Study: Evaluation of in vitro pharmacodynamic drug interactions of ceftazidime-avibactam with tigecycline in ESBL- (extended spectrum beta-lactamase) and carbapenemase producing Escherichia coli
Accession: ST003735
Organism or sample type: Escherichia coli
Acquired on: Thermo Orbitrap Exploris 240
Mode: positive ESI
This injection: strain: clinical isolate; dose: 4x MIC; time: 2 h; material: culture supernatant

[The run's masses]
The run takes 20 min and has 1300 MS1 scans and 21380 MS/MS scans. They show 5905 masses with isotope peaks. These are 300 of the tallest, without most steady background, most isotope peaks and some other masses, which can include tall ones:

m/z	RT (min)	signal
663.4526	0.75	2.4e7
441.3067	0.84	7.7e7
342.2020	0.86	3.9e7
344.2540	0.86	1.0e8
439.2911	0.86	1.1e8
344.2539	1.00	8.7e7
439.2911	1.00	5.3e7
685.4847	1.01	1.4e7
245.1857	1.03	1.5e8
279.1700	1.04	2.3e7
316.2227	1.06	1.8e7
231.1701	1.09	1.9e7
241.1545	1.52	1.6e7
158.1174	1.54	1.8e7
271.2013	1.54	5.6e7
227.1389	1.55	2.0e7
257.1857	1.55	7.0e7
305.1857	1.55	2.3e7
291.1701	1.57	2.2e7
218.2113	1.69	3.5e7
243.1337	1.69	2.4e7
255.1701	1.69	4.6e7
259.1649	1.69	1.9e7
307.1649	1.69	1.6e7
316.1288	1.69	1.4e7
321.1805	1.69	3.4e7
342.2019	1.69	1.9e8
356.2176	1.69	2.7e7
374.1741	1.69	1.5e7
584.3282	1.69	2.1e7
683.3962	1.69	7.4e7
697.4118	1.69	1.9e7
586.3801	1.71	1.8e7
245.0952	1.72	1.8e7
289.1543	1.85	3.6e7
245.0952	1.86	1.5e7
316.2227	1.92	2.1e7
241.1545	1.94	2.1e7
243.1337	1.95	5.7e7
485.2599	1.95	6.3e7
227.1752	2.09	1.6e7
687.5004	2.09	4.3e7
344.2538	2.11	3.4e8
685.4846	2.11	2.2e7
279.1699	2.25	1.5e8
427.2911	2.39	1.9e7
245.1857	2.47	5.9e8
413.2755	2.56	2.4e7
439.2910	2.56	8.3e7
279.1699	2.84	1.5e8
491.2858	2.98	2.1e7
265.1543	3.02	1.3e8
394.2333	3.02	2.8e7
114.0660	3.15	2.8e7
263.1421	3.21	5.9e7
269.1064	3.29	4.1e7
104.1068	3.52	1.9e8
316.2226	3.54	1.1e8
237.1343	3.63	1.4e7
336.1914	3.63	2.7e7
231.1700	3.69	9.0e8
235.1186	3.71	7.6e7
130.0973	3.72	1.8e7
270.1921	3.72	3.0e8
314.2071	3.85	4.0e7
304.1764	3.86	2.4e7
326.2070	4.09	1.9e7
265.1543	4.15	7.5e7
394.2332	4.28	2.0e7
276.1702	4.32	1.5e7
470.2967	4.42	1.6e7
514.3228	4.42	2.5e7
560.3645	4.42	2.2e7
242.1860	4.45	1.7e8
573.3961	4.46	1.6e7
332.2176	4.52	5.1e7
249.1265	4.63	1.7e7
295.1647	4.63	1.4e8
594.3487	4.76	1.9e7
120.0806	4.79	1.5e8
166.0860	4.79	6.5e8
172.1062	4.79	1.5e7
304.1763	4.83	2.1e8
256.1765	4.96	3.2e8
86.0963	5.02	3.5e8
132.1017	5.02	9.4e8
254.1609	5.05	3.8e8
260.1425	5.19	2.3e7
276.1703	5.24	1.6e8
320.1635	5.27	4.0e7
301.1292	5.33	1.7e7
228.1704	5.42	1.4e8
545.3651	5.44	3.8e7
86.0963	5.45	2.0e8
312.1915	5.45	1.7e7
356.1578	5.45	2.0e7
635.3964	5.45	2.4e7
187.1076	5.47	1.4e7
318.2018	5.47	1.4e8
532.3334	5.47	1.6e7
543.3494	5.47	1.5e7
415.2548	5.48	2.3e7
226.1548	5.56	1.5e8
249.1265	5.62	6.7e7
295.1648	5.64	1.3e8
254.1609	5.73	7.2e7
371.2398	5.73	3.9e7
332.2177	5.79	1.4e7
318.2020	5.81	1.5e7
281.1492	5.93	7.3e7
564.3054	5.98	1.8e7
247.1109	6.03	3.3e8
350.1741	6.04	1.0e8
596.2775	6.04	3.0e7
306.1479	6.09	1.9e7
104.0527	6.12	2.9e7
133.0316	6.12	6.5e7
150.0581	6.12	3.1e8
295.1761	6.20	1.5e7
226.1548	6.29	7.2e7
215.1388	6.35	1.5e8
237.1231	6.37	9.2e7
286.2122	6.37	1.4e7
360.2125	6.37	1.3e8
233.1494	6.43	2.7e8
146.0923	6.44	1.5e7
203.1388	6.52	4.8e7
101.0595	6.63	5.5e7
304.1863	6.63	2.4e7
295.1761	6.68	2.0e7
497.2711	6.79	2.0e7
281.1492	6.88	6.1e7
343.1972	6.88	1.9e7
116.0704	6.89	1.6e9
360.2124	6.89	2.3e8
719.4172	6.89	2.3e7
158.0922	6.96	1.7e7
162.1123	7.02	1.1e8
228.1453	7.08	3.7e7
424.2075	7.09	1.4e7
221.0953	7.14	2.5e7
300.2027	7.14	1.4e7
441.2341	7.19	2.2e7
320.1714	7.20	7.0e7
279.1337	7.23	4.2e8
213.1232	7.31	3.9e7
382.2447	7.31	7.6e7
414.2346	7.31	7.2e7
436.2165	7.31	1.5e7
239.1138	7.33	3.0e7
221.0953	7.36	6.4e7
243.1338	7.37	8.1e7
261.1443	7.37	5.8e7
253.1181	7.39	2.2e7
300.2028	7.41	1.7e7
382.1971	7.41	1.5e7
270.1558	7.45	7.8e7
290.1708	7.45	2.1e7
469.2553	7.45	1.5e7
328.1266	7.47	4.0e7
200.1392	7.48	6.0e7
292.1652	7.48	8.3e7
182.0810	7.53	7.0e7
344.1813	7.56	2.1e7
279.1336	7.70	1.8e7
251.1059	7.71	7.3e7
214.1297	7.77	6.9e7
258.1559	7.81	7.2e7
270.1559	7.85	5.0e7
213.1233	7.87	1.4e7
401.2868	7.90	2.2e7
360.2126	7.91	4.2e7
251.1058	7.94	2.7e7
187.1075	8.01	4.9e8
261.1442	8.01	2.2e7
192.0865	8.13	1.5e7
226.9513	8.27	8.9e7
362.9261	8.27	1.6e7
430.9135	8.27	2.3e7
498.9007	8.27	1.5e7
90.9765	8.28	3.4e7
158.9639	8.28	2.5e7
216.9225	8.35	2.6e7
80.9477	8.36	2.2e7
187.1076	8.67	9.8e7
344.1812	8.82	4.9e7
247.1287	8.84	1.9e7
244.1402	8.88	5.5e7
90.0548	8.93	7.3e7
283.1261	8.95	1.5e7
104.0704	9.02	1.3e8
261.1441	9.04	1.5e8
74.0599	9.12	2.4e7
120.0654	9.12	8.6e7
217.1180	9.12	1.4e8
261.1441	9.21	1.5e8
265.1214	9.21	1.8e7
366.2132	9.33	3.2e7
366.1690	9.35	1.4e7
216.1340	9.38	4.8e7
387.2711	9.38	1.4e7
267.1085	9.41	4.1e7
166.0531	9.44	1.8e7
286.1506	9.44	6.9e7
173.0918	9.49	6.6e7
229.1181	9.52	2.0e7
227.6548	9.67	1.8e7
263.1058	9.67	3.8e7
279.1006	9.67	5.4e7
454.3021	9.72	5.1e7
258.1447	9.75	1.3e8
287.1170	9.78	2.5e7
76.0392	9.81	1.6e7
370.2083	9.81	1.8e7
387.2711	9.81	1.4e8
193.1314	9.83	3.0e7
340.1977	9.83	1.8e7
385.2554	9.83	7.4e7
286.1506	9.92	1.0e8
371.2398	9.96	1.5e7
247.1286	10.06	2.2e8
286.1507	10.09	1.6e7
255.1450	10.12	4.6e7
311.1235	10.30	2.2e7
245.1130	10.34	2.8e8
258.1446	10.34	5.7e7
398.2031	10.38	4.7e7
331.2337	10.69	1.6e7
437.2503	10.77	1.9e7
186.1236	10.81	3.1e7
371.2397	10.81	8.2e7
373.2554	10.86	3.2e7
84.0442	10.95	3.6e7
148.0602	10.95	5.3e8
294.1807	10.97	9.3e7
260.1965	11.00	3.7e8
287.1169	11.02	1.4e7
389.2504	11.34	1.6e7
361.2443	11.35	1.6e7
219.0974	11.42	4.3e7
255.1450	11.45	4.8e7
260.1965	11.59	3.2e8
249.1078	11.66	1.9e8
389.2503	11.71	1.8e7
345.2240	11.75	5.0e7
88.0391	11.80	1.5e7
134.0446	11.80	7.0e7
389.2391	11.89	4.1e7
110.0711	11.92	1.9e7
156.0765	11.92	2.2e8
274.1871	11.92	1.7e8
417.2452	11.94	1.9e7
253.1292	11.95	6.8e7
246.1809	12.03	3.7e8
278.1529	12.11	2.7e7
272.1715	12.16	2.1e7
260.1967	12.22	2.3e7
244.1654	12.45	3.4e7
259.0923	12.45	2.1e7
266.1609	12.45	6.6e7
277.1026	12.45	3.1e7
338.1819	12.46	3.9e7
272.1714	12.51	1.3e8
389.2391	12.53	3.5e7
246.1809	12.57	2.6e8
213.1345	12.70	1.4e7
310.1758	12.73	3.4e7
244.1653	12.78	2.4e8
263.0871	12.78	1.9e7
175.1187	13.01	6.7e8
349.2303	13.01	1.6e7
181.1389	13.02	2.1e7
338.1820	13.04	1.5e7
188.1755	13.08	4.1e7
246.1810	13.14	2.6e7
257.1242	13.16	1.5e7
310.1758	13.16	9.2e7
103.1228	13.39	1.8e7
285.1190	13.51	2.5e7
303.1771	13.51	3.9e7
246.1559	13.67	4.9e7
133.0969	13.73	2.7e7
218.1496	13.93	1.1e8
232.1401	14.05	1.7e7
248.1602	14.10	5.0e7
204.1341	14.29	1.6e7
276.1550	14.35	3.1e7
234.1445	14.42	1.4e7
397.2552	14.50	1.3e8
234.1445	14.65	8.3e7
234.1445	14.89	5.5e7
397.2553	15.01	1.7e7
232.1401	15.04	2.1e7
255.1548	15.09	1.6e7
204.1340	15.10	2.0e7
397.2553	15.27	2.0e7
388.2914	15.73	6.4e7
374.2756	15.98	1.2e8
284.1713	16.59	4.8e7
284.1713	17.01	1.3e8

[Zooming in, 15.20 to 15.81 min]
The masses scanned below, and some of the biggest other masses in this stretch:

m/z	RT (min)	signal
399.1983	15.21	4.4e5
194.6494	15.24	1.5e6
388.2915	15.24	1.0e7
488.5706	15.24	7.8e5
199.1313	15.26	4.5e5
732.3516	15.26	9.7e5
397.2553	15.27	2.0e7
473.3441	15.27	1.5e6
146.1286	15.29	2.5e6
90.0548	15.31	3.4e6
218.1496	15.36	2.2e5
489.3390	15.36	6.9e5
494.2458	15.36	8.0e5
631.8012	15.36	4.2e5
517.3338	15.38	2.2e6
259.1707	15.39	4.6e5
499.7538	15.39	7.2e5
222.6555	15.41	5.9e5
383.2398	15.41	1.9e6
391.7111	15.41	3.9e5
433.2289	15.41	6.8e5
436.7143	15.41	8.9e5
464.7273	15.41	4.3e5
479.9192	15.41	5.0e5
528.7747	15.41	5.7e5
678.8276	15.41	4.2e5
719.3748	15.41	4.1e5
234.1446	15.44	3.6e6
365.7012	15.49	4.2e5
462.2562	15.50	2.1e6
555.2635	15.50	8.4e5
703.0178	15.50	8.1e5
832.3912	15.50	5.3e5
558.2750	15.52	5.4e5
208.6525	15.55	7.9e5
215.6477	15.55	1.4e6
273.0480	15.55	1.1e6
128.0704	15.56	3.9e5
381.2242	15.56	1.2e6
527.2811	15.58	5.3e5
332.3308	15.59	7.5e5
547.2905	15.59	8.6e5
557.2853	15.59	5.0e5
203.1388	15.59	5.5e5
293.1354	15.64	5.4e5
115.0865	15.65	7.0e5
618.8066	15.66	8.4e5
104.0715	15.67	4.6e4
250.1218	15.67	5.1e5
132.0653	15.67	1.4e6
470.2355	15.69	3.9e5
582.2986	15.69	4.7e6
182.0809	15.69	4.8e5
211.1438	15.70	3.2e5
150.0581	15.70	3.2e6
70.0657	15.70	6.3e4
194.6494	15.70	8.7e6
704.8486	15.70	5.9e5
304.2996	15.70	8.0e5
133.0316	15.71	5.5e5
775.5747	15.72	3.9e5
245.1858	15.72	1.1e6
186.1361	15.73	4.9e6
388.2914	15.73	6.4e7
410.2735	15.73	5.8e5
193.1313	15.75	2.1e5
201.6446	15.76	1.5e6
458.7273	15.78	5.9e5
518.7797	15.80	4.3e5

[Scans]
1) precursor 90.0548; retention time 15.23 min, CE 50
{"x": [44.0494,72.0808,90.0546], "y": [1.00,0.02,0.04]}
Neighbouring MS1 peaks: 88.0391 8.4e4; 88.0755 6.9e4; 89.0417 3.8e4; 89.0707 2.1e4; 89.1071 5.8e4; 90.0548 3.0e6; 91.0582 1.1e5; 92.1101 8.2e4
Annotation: [M+H]+ of C3H7NO2; best candidate, uncertain: Alanine, CC(N)C(=O)O. Likely class: Carboxylic acids and derivatives.
Possible structures for C3H7NO2 [M+H]+ (probability):
51% Alanine, CC(N)C(=O)O
13% Sarcosine, CNCC(=O)O
36% something else
Fragment ions:
44.0494 = C2H6N+ (CH2O2 lost)
90.0546 = C3H8NO2+ precursor

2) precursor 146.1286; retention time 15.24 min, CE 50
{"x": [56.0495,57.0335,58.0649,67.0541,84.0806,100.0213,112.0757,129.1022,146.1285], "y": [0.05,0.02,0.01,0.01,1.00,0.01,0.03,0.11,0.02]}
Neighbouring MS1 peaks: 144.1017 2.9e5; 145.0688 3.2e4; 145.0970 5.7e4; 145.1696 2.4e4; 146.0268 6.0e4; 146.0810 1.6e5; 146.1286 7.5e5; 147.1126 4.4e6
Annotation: [M+H]+ of C6H15N3O; best candidate, uncertain: Lysinamide, NCCCCC(N)C(N)=O. Likely class: Carboxylic acids and derivatives.
Possible structures for C6H15N3O [M+H]+ (probability):
67% Lysinamide, NCCCCC(N)C(N)=O
33% something else
Fragment ions:
56.0495 = C3H6N+ (C3H10N2O lost)
84.0806 = C5H10N+ (CH6N2O lost)
129.1022 = C6H13N2O+ (NH3 lost)
146.1285 = C6H16N3O+ precursor

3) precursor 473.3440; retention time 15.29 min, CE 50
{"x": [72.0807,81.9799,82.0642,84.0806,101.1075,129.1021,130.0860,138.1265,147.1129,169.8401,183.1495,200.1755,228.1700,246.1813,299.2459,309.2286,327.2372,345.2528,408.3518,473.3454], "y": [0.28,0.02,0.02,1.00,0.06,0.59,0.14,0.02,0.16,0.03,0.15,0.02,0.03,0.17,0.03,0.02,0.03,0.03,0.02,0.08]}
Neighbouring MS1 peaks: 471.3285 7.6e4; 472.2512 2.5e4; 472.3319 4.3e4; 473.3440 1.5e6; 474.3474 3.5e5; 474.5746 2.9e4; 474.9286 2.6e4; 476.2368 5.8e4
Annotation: Ion C22H45N6O5+, likely [M+H]+ of C22H44N6O5; structure open. Likely class: Polypeptides.
Possible structures for C22H44N6O5 [M+H]+ (probability):
21% CC(C)C(NC(=O)C(N)CCCCN)C(=O)NC(C(=O)NC(CCCCN)C(=O)O)C(C)C (in silico)
79% something else
Fragment ions:
72.0807 = C4H10N+
84.0806 = C5H10N+
101.1075 = C5H13N2+
129.1021 = C6H13N2O+
130.0860 = C6H12NO2+
147.1129 = C6H15N2O2+
183.1495 = C10H19N2O+
246.1813 = C11H24N3O3+
473.3454 = C22H45N6O5+ precursor

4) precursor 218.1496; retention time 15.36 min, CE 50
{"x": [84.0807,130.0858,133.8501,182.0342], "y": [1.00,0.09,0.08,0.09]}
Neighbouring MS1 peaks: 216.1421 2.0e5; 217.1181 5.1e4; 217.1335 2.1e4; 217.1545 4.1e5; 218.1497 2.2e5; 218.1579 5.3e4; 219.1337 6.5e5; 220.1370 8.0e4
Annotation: Ion formula C9H20N3O3+; adduct and structure open. Likely class: Carboxylic acids and derivatives.
Fragment ions:
84.0807 = C5H10N+
130.0858 = C6H12NO2+ (C3H8N2O lost)

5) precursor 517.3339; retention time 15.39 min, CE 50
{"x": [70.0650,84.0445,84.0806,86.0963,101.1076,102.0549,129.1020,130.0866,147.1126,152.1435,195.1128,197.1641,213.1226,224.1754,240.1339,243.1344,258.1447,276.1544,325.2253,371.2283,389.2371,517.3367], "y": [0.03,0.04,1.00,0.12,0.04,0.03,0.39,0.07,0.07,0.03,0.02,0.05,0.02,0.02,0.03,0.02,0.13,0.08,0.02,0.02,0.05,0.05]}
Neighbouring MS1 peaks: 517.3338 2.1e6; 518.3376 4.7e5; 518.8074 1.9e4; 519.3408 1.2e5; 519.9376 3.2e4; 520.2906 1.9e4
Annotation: Ion C23H45N6O7+, likely [M+H]+ of C23H44N6O7; structure open. Likely class: Polypeptides.
Fragment ions:
84.0445 = C4H6NO+
84.0806 = C5H10N+
86.0963 = C5H12N+
129.1020 = C6H13N2O+
130.0866 = C6H12NO2+
147.1126 = C6H15N2O2+
197.1641 = C11H21N2O+
258.1447 = C11H20N3O4+
276.1544 = C11H22N3O5+
517.3367 = C23H45N6O7+ precursor

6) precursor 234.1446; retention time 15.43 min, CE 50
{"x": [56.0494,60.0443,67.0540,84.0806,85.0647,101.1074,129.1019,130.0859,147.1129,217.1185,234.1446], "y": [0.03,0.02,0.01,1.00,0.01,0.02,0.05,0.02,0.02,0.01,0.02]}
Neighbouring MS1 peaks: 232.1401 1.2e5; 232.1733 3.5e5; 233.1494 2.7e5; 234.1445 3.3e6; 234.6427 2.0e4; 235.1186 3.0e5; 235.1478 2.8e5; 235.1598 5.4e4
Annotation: Ion C9H20N3O4+, likely [M+H]+ of C9H19N3O4; structure open. Likely class: Carboxylic acids and derivatives.
Possible structures for C9H19N3O4 [M+H]+ (probability):
33% Seryl-lysine, NCCCCC(NC(=O)C(N)CO)C(=O)O
5% Lysyl-serine, NCCCCC(N)C(=O)NC(CO)C(=O)O
62% something else
Fragment ions:
84.0806 = C5H10N+
129.1019 = C6H13N2O+
234.1446 = C9H20N3O4+ precursor

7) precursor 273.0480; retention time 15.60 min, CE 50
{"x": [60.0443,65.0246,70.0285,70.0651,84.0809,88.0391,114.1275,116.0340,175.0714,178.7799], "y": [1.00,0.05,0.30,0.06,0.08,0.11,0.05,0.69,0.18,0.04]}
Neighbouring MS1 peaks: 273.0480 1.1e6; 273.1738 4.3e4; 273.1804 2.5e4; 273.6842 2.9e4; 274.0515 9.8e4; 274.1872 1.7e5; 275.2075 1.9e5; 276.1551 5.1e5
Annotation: Ion C6H14N2O8P+, likely [M+H]+ of C6H13N2O8P; structure open. Likely class: Carboxylic acids and derivatives.
Possible structures for C6H13N2O8P [M+H]+ (probability):
13% NC(CO)C(=O)NC(COP(=O)(O)O)C(=O)O (in silico)
7% NC(COP(=O)(O)O)C(=O)NC(CO)C(=O)O (in silico)
80% something else
Fragment ions:
60.0443 = C2H6NO+
70.0285 = C3H4NO+
70.0651 = C4H8N+
84.0809 = C5H10N+
88.0391 = C3H6NO2+
116.0340 = C4H6NO3+
175.0714 = C6H11N2O4+ (H3PO4 lost)

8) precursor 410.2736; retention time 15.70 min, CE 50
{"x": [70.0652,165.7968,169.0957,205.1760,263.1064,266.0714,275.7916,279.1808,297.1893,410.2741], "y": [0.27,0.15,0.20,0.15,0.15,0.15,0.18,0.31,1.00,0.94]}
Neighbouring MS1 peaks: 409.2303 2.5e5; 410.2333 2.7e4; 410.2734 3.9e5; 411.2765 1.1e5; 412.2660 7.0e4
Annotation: Ion C18H37N5NaO4+, likely [M+Na]+ of C18H37N5O4; structure open. A better scan would help confirm this.
Possible structures for C18H37N5O4 [M+Na]+ (probability):
11% Lys-Lys-Ile, CCC(C)C(NC(=O)C(CCCCN)NC(=O)C(N)CCCCN)C(=O)O
4% Lys-Lys-Leu, CC(C)CC(NC(=O)C(CCCCN)NC(=O)C(N)CCCCN)C(=O)O
85% something else
Fragment ions:
70.0652 = C4H8N+
169.0957 = C6H11N5O+•
297.1893 = C12H26N4NaO3+
410.2741 = C18H37N5NaO4+ precursor

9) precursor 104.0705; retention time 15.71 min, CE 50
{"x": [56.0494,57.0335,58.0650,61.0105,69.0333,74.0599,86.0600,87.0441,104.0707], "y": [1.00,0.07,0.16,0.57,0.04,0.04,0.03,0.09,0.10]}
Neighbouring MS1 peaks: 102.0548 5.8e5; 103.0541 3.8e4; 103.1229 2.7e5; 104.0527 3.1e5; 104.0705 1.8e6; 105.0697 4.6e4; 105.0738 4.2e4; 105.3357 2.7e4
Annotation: Ion C4H10NO2+, likely [M+H]+ of C4H9NO2; structure open.
Possible structures for C4H9NO2 [M+H]+ (probability):
11% (3-aminooxetan-3-yl)methanol, NC1(CO)COC1
89% something else
Fragment ions:
56.0494 = C3H6N+ (CH4O2 lost)
57.0335 = C3H5O+ (CH5NO lost)
58.0650 = C3H8N+ (CH2O2 lost)
69.0333 = C4H5O+ (H2O + NH3 lost)
87.0441 = C4H7O2+ (NH3 lost)
104.0707 = C4H10NO2+ precursor

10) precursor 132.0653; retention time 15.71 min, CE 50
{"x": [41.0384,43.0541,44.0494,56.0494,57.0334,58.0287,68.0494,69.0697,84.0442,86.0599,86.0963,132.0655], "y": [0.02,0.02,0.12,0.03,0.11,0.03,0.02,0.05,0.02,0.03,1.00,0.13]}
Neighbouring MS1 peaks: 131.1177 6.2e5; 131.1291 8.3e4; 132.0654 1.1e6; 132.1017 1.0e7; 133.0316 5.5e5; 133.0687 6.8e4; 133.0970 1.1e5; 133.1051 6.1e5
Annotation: Ion formula C5H10NO3+; adduct and structure open. Much of the strong signal is not assigned to this ion. The spectrum may be mixed.

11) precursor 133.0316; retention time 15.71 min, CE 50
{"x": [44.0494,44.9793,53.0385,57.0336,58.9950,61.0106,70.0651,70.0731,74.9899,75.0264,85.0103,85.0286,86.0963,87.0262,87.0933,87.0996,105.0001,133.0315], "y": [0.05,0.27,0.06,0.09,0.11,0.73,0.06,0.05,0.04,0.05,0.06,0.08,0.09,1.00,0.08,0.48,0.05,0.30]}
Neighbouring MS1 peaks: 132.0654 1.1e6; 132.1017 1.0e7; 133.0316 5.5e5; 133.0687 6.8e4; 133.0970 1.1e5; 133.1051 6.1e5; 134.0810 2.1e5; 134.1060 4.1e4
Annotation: Ion C5H9O2S+, likely [M+H]+ of C5H8O2S; structure open. The spectrum may be mixed.
Possible structures for C5H8O2S [M+H]+ (probability):
19% 3-methylsulfanyloxolan-2-one, CSC1CCOC1=O
81% something else
Fragment ions:
44.9793 = CHS+ (C4H8O2 lost)
53.0385 = C4H5+ (CH4O2S lost)
57.0336 = C3H5O+ (C2H4OS lost)
58.9950 = C2H3S+ (C3H6O2 lost)
61.0106 = C2H5S+ (C3H4O2 lost)
74.9899 = C2H3OS+ (C3H6O lost)
75.0264 = C3H7S+ (C2H2O2 lost)
85.0103 = C4H5S+ (CH4O2 lost)
85.0286 = C4H5O2+ (CH4S lost)
87.0262 = C4H7S+ (CH2O2 lost)
105.0001 = C3H5O2S+ (C2H4 lost)
133.0315 = C5H9O2S+ precursor

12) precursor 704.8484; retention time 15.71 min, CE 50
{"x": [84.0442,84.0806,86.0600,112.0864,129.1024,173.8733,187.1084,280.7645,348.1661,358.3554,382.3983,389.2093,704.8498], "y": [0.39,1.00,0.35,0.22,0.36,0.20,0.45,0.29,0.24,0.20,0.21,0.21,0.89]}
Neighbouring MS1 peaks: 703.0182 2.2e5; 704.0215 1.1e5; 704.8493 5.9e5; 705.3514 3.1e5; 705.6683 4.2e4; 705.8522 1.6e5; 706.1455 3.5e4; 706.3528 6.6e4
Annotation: Low-mass fragments fit 129.1024 C6H13N2O+, 112.0864 C5H10N3+, 86.0600 C4H8NO+, 84.0806 C5H10N+, 84.0442 C4H6NO+. Possible markers: 84.0806 (lysine or pipecolate immonium), 84.0442 (glutamate or glutamine fragment).

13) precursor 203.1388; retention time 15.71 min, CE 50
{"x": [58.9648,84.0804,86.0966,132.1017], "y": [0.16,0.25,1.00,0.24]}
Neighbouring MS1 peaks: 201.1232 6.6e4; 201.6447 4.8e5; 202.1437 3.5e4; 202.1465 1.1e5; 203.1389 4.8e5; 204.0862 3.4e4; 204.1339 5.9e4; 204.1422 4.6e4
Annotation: Ion C9H19N2O3+, likely [M+H]+ of C9H18N2O3; structure open.
Fragment ions:
84.0804 = C5H10N+
86.0966 = C5H12N+
132.1017 = C6H14NO2+ (C3H5NO lost)

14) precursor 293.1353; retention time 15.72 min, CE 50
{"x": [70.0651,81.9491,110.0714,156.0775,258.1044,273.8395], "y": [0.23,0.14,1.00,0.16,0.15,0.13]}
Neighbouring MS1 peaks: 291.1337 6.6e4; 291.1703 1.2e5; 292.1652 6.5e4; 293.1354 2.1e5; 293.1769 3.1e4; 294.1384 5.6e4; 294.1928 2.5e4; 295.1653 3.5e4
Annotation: [M+H]+ of C12H16N6O3; probably His-his, NC(Cc1c[nH]cn1)C(=O)NC(Cc1c[nH]cn1)C(=O)O or a near isomer.
Fragment ions:
70.0651 = C4H8N+
110.0714 = C5H8N3+
156.0775 = C6H10N3O2+

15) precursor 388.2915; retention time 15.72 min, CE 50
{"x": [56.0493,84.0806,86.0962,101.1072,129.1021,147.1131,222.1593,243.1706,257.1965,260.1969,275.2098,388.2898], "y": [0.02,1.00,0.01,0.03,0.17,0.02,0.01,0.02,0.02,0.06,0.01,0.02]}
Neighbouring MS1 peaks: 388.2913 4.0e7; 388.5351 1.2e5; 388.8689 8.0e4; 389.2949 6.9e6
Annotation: Appears at about the same time as scan 8, and the two masses fit one molecule, C18H37N5O4, as [M+Na]+ there and [M+H]+ here. The ion is then C18H38N5O4+.
Possible structures for C18H37N5O4 [M+H]+ (probability):
13% lysylleucyllysine, CC(C)CC(NC(=O)C(N)CCCCN)C(=O)NC(CCCCN)C(=O)O
4% leucyllysyllysine, CC(C)CC(N)C(=O)NC(CCCCN)C(=O)NC(CCCCN)C(=O)O
4% lysylisoleucyllysine, CCC(C)C(NC(=O)C(N)CCCCN)C(=O)NC(CCCCN)C(=O)O
79% something else
Fragment ions:
84.0806 = C5H10N+
129.1021 = C6H13N2O+
260.1969 = C12H26N3O3+
388.2898 = C18H38N5O4+ precursor

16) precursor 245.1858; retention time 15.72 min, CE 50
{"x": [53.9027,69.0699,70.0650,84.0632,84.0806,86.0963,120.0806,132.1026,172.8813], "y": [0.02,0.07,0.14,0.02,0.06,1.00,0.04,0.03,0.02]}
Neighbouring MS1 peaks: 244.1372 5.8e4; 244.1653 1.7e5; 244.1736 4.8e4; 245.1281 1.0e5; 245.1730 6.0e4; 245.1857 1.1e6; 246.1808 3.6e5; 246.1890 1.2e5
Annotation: [M+H]+ of C12H24N2O3; a weak lead is H-Leu-Ile-OH, CCC(C)C(NC(=O)C(N)CC(C)C)C(=O)O or something close to it. Likely class: Carboxylic acids and derivatives.
Fragment ions:
69.0699 = C5H9+
70.0650 = C4H8N+
84.0806 = C5H10N+
86.0963 = C5H12N+
120.0806 = C8H10N+

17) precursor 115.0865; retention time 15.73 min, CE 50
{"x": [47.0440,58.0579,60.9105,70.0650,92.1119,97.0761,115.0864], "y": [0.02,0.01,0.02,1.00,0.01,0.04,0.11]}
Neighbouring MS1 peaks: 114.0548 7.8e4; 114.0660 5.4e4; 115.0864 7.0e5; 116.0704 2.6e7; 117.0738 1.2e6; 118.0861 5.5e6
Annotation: Ion formula C5H11N2O+; adduct and structure open.
Fragment ions:
70.0650 = C4H8N+ (CH3NO lost)
97.0761 = C5H9N2+ (H2O lost)
115.0864 = C5H11N2O+ precursor

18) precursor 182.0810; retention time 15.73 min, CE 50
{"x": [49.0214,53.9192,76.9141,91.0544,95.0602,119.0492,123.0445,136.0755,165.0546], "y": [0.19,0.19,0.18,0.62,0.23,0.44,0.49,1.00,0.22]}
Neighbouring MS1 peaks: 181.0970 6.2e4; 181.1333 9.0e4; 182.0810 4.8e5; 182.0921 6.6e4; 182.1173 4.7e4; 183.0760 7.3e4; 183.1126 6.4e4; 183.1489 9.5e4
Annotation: Likely Tyrosine, NC(Cc1ccc(O)cc1)C(=O)O (C9H11NO3, [M+H]+). Likely class: Carboxylic acids and derivatives.
Possible structures for C9H11NO3 [M+H]+ (probability):
90% Tyrosine, NC(Cc1ccc(O)cc1)C(=O)O
10% something else
Fragment ions:
91.0544 = C7H7+ benzyl/tropylium
119.0492 = C8H7O+ (CH5NO2 lost)
123.0445 = C7H7O2+ (C2H5NO lost)
136.0755 = C8H10NO+ tyrosine immonium
165.0546 = C9H9O3+ (NH3 lost)

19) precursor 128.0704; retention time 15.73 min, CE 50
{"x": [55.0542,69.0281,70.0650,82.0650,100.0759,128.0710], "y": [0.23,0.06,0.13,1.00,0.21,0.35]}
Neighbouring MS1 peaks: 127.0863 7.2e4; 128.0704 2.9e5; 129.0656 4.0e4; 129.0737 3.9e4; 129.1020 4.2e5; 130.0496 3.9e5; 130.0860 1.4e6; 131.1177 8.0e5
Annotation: Ion formula C6H10NO2+; adduct and structure open.
Possible structures (probability):
31% O=C(O)C1=NCCCC1 as [M+H]+
7% Isoguvacine, O=C(O)C1=CCNCC1 as [M+H]+
4% O=C(O)C1CCC(O)CN1 as [M+H-H2O]+
4% 4-Methylene-proline, C=C1CNC(C(=O)O)C1 as [M+H]+
54% something else
Fragment ions:
55.0542 = C4H7+ (C2H3NO2 lost)
70.0650 = C4H8N+ (C2H2O2 lost)
82.0650 = C5H8N+ (CH2O2 lost)
100.0759 = C5H10NO+ (CO lost)
128.0710 = C6H10NO2+ precursor

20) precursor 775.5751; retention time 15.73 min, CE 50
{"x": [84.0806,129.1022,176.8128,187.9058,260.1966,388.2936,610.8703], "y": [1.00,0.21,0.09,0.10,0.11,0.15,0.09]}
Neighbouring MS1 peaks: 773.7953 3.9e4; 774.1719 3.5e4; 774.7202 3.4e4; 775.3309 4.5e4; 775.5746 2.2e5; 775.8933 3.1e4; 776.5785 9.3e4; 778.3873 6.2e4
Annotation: Ion formula probably C36H75N10O8+.
Fragment ions:
84.0806 = C5H10N+
129.1022 = C6H13N2O+
260.1966 = C12H26N3O3+
388.2936 = C19H34N9+

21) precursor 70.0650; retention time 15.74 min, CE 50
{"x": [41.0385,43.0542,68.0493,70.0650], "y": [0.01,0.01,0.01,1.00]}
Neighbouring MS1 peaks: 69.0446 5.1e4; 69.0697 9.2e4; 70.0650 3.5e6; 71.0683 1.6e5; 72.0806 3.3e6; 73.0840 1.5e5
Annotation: Elutes with scan 8, whose fragments include this mass, so it may be a piece formed before the scan. Without that clue: Ion formula C4H8N+; adduct and structure open.
Fragment ions:
41.0385 = C3H5+ (CH3N lost)
43.0542 = C3H7+ (HCN lost)
70.0650 = C4H8N+ precursor

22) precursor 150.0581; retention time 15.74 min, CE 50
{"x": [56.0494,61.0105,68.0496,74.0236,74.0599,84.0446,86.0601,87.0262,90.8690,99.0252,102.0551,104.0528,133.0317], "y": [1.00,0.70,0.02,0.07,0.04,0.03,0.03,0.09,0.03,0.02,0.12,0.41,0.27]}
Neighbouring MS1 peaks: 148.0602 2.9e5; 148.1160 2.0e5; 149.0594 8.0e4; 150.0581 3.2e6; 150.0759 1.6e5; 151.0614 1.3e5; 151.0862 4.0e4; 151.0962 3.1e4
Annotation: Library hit: Methionine; C5H11NO2S; [M+H]+; CSCCC(N)C(=O)O. Regioisomers cannot be ruled out by MS2. (Carboxylic acids and derivatives).
Fragment ions:
56.0494 = C3H6N+ (C2H6O2S lost)
61.0105 = C2H5S+ (C3H7NO2 lost)
74.0236 = C2H4NO2+ (C3H8S lost)
74.0599 = C3H8NO+ (C2H4OS lost)
84.0446 = C4H6NO+
87.0262 = C4H7S+ (CH5NO2 lost)
102.0551 = C4H8NO2+ (CH4S lost)
104.0528 = C4H10NS+ (CH2O2 lost)
133.0317 = C5H9O2S+ (NH3 lost)

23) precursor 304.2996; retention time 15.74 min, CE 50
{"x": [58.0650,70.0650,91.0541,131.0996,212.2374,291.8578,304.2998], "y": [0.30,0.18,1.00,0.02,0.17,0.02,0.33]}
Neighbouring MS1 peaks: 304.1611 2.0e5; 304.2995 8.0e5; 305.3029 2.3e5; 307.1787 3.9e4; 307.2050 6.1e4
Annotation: Ion formula C21H38N+; adduct and structure open. Likely class: Benzene and substituted derivatives.
Fragment ions:
58.0650 = C3H8N+
70.0650 = C4H8N+
91.0541 = C7H7+
212.2374 = C14H30N+ (C7H8 lost)
304.2998 = C21H38N+ precursor

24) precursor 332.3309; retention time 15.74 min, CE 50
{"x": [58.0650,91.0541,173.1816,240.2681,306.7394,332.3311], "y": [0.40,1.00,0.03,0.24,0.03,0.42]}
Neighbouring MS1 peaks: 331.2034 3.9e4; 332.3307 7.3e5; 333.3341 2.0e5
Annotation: Ion formula C23H42N+; adduct and structure open. Likely class: Benzene and substituted derivatives.
Fragment ions:
58.0650 = C3H8N+
91.0541 = C7H7+
240.2681 = C16H34N+ (C7H8 lost)
332.3311 = C23H42N+ precursor

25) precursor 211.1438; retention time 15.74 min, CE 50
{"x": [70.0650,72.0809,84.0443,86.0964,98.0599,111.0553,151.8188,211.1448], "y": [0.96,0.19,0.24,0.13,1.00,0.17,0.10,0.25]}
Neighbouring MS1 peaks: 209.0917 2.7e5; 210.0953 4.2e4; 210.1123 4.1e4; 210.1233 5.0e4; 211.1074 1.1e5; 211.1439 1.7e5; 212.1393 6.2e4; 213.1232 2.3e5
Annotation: Ion formula C11H19N2O2+; adduct and structure open. Likely class: Carboxylic acids and derivatives.
Fragment ions:
70.0650 = C4H8N+
72.0809 = C4H10N+
84.0443 = C4H6NO+
86.0964 = C5H12N+
98.0599 = C5H8NO+
111.0553 = C5H7N2O+
211.1448 = C11H19N2O2+ precursor

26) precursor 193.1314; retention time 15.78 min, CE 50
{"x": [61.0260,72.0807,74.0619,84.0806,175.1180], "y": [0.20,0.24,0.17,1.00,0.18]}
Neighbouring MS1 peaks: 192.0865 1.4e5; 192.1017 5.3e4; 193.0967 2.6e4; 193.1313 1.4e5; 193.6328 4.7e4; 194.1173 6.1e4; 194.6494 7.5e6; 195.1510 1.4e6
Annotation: Low-mass fragments fit 84.0806 C5H10N+, 72.0807 C4H10N+. Possible markers: 84.0806 (lysine or pipecolate immonium).

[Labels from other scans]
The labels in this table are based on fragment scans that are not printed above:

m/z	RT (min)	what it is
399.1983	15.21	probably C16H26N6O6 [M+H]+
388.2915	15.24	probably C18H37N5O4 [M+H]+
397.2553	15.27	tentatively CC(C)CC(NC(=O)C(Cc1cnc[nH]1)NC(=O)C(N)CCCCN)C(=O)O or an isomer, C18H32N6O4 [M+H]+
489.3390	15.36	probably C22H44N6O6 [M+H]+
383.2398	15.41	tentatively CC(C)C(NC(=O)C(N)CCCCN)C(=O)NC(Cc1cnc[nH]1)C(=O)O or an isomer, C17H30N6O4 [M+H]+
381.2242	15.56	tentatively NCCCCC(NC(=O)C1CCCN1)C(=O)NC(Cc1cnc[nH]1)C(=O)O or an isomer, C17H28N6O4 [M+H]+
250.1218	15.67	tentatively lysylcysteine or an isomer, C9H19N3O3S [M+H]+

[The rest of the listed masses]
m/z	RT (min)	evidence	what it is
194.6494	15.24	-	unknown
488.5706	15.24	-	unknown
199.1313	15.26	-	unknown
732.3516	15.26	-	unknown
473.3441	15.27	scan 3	probably C22H44N6O5 [M+H]+
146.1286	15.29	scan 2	tentatively Lysinamide, C6H15N3O [M+H]+
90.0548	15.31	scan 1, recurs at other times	tentatively Alanine, C3H7NO2 [M+H]+ (perhaps background, or a peak's tail)
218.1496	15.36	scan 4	C9H20N3O3+
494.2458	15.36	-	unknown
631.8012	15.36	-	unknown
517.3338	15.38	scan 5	probably C23H44N6O7 [M+H]+
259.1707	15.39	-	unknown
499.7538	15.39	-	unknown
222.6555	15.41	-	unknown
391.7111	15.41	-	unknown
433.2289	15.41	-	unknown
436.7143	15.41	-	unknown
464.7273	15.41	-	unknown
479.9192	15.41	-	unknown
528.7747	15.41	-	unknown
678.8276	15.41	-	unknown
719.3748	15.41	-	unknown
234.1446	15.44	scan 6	probably C9H19N3O4 [M+H]+
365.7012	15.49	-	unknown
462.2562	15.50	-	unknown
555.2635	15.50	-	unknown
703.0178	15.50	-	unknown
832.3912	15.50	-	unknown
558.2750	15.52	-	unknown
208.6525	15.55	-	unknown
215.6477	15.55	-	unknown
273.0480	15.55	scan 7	probably C6H13N2O8P [M+H]+
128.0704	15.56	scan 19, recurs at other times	C6H10NO2+ (perhaps background, or a peak's tail)
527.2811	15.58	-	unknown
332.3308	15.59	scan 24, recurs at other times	C23H42N+ (perhaps background, or a peak's tail)
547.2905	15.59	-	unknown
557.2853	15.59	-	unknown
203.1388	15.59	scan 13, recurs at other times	probably C9H18N2O3 [M+H]+ (perhaps background, or a peak's tail)
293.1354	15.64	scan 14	likely His-his or an isomer, C12H16N6O3 [M+H]+
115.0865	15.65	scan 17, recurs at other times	C5H11N2O+ (perhaps background, or a peak's tail)
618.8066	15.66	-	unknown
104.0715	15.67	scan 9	probably C4H9NO2 [M+H]+
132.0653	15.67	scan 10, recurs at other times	probably C5H10NO3+ (the spectrum may be mixed) (perhaps background, or a peak's tail)
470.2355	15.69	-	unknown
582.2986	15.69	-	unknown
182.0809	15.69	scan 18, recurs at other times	likely Tyrosine, C9H11NO3 [M+H]+ (perhaps background, or a peak's tail)
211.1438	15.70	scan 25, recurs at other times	C11H19N2O2+ (perhaps background, or a peak's tail)
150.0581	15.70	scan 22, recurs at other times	putatively Methionine, C5H11NO2S [M+H]+ (perhaps background, or a peak's tail)
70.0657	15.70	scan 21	C4H8N+
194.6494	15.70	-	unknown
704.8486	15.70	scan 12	unknown
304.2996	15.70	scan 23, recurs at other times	C21H38N+ (perhaps background, or a peak's tail)
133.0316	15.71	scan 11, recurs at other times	probably C5H8O2S [M+H]+ (the spectrum may be mixed) (perhaps background, or a peak's tail)
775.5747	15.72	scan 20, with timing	probably [2M+H]+ of the molecule that gives 388.2914 (C18H37N5O4)
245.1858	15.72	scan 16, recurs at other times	tentatively H-Leu-Ile-OH or an isomer, C12H24N2O3 [M+H]+ (perhaps background, or a peak's tail)
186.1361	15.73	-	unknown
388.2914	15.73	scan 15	probably C18H37N5O4 [M+H]+
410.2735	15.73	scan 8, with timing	probably [M+Na]+ of the molecule that gives 388.2914 (C18H37N5O4)
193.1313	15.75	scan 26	unknown
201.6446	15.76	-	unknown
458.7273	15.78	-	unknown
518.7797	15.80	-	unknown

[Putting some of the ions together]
- At 15.73 min, 3 masses probably come from one molecule, C18H37N5O4: 388.2914 [M+H]+, 410.2735 [M+Na]+ and 775.5747 [2M+H]+.